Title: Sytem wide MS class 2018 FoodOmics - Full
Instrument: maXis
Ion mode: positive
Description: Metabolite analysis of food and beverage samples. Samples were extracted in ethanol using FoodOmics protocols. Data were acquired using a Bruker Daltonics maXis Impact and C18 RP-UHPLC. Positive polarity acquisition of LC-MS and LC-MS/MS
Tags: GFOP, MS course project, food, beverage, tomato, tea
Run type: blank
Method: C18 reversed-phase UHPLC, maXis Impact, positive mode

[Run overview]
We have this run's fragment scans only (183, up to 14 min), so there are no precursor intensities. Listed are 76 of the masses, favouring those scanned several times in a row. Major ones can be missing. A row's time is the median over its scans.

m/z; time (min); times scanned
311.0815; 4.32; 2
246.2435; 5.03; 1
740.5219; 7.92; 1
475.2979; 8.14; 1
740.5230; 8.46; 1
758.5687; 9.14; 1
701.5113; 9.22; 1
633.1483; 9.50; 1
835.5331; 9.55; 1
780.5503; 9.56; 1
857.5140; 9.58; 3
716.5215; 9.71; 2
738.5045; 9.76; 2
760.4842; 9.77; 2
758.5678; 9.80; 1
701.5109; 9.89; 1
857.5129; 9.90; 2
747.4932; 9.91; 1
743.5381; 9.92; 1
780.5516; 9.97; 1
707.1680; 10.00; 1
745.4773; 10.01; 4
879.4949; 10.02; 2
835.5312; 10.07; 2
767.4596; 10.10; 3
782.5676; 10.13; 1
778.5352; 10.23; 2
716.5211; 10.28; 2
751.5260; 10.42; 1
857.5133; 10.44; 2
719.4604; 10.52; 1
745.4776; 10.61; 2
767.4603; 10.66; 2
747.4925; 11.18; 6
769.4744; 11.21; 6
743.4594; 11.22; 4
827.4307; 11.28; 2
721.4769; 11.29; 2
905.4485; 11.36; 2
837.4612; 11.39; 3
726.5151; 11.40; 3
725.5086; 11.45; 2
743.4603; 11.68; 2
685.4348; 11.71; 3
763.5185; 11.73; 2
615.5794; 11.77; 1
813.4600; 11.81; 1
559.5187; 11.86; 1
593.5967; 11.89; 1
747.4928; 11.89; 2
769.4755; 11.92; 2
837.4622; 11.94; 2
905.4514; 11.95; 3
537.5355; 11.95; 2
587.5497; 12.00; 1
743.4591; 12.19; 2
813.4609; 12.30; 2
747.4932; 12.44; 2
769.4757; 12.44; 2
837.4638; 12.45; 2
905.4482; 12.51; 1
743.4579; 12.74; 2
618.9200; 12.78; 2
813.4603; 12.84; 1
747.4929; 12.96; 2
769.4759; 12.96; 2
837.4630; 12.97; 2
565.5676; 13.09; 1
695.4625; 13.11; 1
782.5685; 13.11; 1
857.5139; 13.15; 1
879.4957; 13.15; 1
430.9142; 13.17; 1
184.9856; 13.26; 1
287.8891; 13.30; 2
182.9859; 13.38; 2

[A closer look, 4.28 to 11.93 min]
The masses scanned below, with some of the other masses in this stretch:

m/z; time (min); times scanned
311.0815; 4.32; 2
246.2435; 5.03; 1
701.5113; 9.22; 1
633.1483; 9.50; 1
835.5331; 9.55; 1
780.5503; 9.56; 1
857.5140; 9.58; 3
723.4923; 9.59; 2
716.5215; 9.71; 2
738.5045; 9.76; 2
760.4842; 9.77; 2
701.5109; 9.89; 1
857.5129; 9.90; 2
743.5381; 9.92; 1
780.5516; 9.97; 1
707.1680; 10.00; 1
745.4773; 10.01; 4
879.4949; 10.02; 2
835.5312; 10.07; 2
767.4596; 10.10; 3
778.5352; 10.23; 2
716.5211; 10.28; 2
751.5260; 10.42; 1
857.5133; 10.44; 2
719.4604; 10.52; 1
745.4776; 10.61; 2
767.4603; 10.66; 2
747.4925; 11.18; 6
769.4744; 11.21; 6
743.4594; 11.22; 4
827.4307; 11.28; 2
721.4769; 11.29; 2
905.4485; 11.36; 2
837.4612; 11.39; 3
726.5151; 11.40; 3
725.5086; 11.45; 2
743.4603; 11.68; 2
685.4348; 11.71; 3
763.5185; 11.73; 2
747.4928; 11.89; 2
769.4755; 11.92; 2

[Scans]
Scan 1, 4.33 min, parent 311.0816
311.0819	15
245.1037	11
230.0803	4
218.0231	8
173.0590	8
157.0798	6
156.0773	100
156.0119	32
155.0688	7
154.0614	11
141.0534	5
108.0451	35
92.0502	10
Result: [M+H]+ of C12H14N4O4S, probably Sulfadimethoxine, COc1cc(NS(=O)(=O)c2ccc(N)cc2)nc(OC)n1.
Peak formulas, by exact mass:
92.0502 C6H6N+ (piece *c1ccc(N)cc1)
108.0451 C6H6NO+
154.0614 C6H8N3O2+ (piece *Nc1cc(OC)nc(OC)n1)
156.0119 C6H6NO2S+ (piece *S(=O)(=O)c1ccc(N)cc1)
156.0773 C6H10N3O2+ (piece *Nc1cc(OC)nc(OC)n1)
218.0231 C6H8N3O4S+ (piece *S(=O)(=O)Nc1cc(OC)nc(OC)n1)
245.1037 C12H13N4O2+
311.0819 C12H15N4O4S+ (precursor)
Candidates for C12H14N4O4S [M+H]+, with the chance of each:
Sulfadimethoxine, COc1cc(NS(=O)(=O)c2ccc(N)cc2)nc(OC)n1 0.79
sulphamoprine, COc1cc(OC)nc(NS(=O)(=O)c2ccc(N)cc2)n1 0.09
Sulfadoxine, COc1ncnc(NS(=O)(=O)c2ccc(N)cc2)c1OC 0.05
something else 0.07

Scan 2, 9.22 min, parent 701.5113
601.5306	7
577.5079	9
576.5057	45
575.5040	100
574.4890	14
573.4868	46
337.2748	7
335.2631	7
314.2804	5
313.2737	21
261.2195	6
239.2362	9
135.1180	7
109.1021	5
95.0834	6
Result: [M+H]+ of C39H73O8P; a weak lead is 1-palmitoyl-2-linoleoyl-glycero-3-phosphoethanol, CCCCCC=CCC=CCCCCCCCC(=O)OC(COC(=O)CCCCCCCCCCCCCCC)COP(=O)(O)OCC or something close to it. Class: Glycerophospholipids.
Peak formulas, by exact mass:
109.1021 C8H13+
239.2362 C16H31O+
313.2737 C19H37O3+
337.2748 C21H37O3+
573.4868 C37H65O4+
575.5040 C37H67O4+
601.5306 C36H74O4P+

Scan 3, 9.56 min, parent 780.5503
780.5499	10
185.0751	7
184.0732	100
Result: The ion is C42H80NNaO8P+. Class: Glycerophospholipids. Another ion of the same compound would help confirm this.

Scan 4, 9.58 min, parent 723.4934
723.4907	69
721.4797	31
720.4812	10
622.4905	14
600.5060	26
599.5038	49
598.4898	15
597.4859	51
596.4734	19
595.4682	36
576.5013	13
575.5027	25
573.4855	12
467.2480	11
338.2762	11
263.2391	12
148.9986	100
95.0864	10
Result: Ion formula probably C39H73NaO8P+. Another ion of the same compound would help confirm this.
Peak formulas, by exact mass:
95.0864 C7H11+
599.5038 C37H68NaO4+
723.4907 C39H73NaO8P+ (precursor)

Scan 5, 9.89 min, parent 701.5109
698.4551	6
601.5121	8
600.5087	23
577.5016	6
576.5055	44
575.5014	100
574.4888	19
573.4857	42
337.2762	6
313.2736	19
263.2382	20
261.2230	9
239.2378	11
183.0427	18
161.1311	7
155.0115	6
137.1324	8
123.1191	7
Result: [M+H]+ of C39H73O8P; a weak lead is 1-palmitoyl-2-linoleoyl-glycero-3-phosphoethanol, CCCCCC=CCC=CCCCCCCCC(=O)OC(COC(=O)CCCCCCCCCCCCCCC)COP(=O)(O)OCC or something close to it. Class: Glycerophospholipids.
Peak formulas, by exact mass:
137.1324 C10H17+
183.0427 C5H12O5P+
239.2378 C16H31O+
263.2382 C18H31O+
313.2736 C19H37O3+
573.4857 C37H65O4+
575.5014 C37H67O4+
600.5087 C39H68O4+•

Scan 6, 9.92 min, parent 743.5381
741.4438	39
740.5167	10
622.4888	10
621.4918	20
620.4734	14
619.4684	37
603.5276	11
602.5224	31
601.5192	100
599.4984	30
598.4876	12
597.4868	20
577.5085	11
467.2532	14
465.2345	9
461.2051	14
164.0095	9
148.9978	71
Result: Tentatively the lipid PE 36:3 (C41H76NO8P, [M+H]+). The selected precursor is its M+1 isotope peak.

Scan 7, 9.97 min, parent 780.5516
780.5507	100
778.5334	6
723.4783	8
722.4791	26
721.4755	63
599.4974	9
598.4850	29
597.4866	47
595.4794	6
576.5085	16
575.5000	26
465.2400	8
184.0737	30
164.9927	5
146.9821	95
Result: Tentatively the lipid PC 34:2 (C42H80NO8P, [M+Na]+).
Peak formulas, by exact mass:
146.9821 C2H5NaO4P+
164.9927 C2H7NaO5P+
465.2400 C23H39NaO6P+
721.4755 C39H71NaO8P+
780.5507 C42H80NNaO8P+ (precursor)

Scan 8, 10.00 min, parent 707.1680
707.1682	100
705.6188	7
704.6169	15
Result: Likely siloxane background ion. A better scan would help confirm this.

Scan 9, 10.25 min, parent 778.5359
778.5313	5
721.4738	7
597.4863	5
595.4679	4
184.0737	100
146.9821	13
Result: Ion C44H77NO8P+, likely [M+H]+ of C44H76NO8P; structure open. Class: Glycerophospholipids.
Peak formulas, by exact mass:
184.0737 C5H15NO4P+
595.4679 C32H68O7P+
778.5313 C44H77NO8P+ (precursor)

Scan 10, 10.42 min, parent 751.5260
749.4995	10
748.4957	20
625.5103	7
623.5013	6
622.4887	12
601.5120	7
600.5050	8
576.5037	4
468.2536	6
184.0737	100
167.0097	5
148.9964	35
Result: Probably PS 32:1, C38H72NO10P, as [M+NH4]+.
Peak formulas, by exact mass:
184.0737 C5H15NO4P+
601.5120 C34H69N2O6+
625.5103 C36H70N2O4P+

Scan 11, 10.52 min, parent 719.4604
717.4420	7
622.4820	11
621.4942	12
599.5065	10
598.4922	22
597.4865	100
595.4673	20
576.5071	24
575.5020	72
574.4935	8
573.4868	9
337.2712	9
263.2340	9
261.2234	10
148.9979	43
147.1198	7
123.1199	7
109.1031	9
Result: Ion C39H69NaO8P+, likely [M+Na]+ of C39H69O8P; structure open. A better scan would help confirm this.
Peak formulas, by exact mass:
148.9979 C2H7NaO4P+
263.2340 C16H32NaO+
337.2712 C19H38NaO3+
595.4673 C37H64NaO4+
597.4865 C37H66NaO4+

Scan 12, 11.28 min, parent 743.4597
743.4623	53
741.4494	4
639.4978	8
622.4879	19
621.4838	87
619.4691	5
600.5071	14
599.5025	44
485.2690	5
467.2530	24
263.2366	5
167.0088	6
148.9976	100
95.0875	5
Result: Ranked ion formulas (unconfirmed): C41H69NaO8P+ 0.14.

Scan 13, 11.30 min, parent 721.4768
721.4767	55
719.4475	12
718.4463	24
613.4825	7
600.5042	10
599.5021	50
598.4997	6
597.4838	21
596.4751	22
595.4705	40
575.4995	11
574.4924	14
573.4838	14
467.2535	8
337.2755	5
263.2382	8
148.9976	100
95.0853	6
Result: [M+Na]+ of C39H71O8P; probably CCC=CCC=CCC=CCCCCCCCC(=O)OC(COC(=O)CCCCCCCCCCCCCCC)COP(=O)(O)OCC or a near isomer. Class: Glycerophospholipids.
Peak formulas, by exact mass:
95.0853 C7H11+
148.9976 C2H7NaO4P+
263.2382 C18H31O+
337.2755 C21H37O3+
597.4838 C37H66NaO4+
599.5021 C37H68NaO4+
721.4767 C39H71NaO8P+ (precursor)
Candidates for C39H71O8P [M+Na]+, with the chance of each:
CCC=CCC=CCC=CCCCCCCCC(=O)OC(COC(=O)CCCCCCCCCCCCCCC)COP(=O)(O)OCC 0.21
CCCC=CCC=CCCCCCCCC(=O)OC(COC(=O)CCCCCCCC=CCCCCCCCC)COP(=O)(O)OCC 0.04
CCC=CCC=CCC=CCCCCCCCCCC(=O)OC(COC(=O)CCCCCCCCCCCCC)COP(=O)(O)OCC 0.03
something else 0.72

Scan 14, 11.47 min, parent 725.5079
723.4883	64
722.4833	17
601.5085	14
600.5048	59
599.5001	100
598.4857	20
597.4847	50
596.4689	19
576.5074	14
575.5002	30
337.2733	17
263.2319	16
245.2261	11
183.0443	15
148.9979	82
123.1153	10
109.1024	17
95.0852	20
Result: Ion C41H74O8P+, likely [M+H]+ of C41H73O8P; structure open. Class: Glycerophospholipids.
Peak formulas, by exact mass:
95.0852 C7H11+
183.0443 C12H7O2+
245.2261 C18H29+
337.2733 C21H37O3+
575.5002 C37H67O4+
576.5074 C37H68O4+•
599.5001 C39H67O4+

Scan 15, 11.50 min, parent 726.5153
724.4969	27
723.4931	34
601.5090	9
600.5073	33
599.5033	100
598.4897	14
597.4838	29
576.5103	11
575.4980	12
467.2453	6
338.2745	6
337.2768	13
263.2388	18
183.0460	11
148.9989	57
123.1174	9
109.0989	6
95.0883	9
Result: [M+H]+ of C41H73O8P; a weak lead is CCC=CCC=CCC=CCCCCCC(=O)OC(COC(=O)CCCCCCCCCC=CCCCCCCCC)COP(=O)(O)OCC or something close to it. The selected precursor is its M+1 isotope peak.

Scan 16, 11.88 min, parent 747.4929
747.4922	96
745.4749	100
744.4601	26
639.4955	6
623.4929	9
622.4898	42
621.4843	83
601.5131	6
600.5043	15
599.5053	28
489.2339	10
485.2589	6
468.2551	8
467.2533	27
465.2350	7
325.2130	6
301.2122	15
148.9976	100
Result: The ion is C41H73NaO8P+.
Peak formulas, by exact mass:
148.9976 C2H7NaO4P+
301.2122 C18H30NaO2+
465.2350 C23H39NaO6P+
599.5053 C39H67O4+
747.4922 C41H73NaO8P+ (precursor)

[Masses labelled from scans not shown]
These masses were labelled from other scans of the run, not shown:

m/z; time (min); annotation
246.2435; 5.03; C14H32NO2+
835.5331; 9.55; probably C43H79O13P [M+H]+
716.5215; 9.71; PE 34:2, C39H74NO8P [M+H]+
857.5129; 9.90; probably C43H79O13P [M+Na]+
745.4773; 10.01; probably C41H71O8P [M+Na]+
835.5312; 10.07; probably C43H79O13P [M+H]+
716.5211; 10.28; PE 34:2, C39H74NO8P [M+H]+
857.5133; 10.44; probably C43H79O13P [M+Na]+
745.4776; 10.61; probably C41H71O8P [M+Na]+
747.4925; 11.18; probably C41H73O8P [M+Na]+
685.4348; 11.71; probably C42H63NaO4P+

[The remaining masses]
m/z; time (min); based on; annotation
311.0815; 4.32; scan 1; likely Sulfadimethoxine, C12H14N4O4S [M+H]+, often an added standard
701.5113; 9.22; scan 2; tentatively 1-palmitoyl-2-linoleoyl-glycero-3-phosphoethanol or an isomer, C39H73O8P [M+H]+
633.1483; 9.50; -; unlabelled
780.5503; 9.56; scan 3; probably C42H80NNaO8P+
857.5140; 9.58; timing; probably [M+Na]+ of the molecule that gives 835.5331 (C43H79O13P)
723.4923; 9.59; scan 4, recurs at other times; tentatively C39H73NaO8P+ (perhaps background, or a peak's tail)
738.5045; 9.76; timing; probably [M+Na]+ of the molecule that gives 716.5215 (PE 34:2)
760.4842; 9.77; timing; probably [M+2Na-H]+ of the molecule that gives 716.5215 (PE 34:2)
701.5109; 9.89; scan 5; tentatively 1-palmitoyl-2-linoleoyl-glycero-3-phosphoethanol or an isomer, C39H73O8P [M+H]+
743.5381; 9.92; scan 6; perhaps an isotope peak of C41H77NO8P+
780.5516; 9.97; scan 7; tentatively PC 34:2, C42H80NO8P [M+Na]+
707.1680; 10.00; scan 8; probably a siloxane background ion
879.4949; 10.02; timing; probably [M+2Na-H]+ of the molecule that gives 835.5312 (C43H79O13P)
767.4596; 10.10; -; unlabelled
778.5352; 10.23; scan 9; probably C44H76NO8P [M+H]+
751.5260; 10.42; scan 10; likely PS 32:1, C38H72NO10P [M+NH4]+
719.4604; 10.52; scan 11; probably C39H69O8P [M+Na]+
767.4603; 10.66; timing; probably [M+2Na-H]+ of the molecule that gives 745.4776 (C41H71O8P)
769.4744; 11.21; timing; probably [M+2Na-H]+ of the molecule that gives 747.4925 (C41H73O8P)
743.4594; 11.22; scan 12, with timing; probably [M+2Na-H]+ of the molecule that gives 721.4769 (C39H71O8P)
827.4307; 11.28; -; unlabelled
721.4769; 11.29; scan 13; likely CCC=CCC=CCC=CCCCCCCCC(=O)OC(COC(=O)CCCCCCCCCCCCCCC)COP(=O)(O)OCC or an isomer, C39H71O8P [M+Na]+
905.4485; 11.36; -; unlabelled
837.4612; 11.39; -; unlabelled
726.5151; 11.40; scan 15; perhaps an isotope peak of C41H74O8P+
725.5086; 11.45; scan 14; probably C41H73O8P [M+H]+
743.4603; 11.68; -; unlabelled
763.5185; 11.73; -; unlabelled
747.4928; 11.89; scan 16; C41H73NaO8P+
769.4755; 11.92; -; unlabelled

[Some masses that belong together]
- At 9.55 min, 2 masses probably come from one molecule, C43H79O13P: 835.5331 [M+H]+ and 857.5140 [M+Na]+.
- At 9.71 min, 3 masses probably come from one molecule, PE 34:2 (C39H74NO8P): 716.5215 [M+H]+, 738.5045 [M+Na]+ and 760.4842 [M+2Na-H]+.
- At 10.07 min, 2 masses probably come from one molecule, C43H79O13P: 835.5312 [M+H]+ and 879.4949 [M+2Na-H]+.
- At 10.61 min, 2 masses probably come from one molecule, C41H71O8P: 745.4776 [M+Na]+ and 767.4603 [M+2Na-H]+.
- At 11.18 min, 2 masses probably come from one molecule, C41H73O8P: 747.4925 [M+Na]+ and 769.4744 [M+2Na-H]+.
- At 11.29 min, 2 masses probably come from one molecule, likely CCC=CCC=CCC=CCCCCCCCC(=O)OC(COC(=O)CCCCCCCCCCCCCCC)COP(=O)(O)OCC or an isomer (C39H71O8P): 721.4769 [M+Na]+ and 743.4594 [M+2Na-H]+.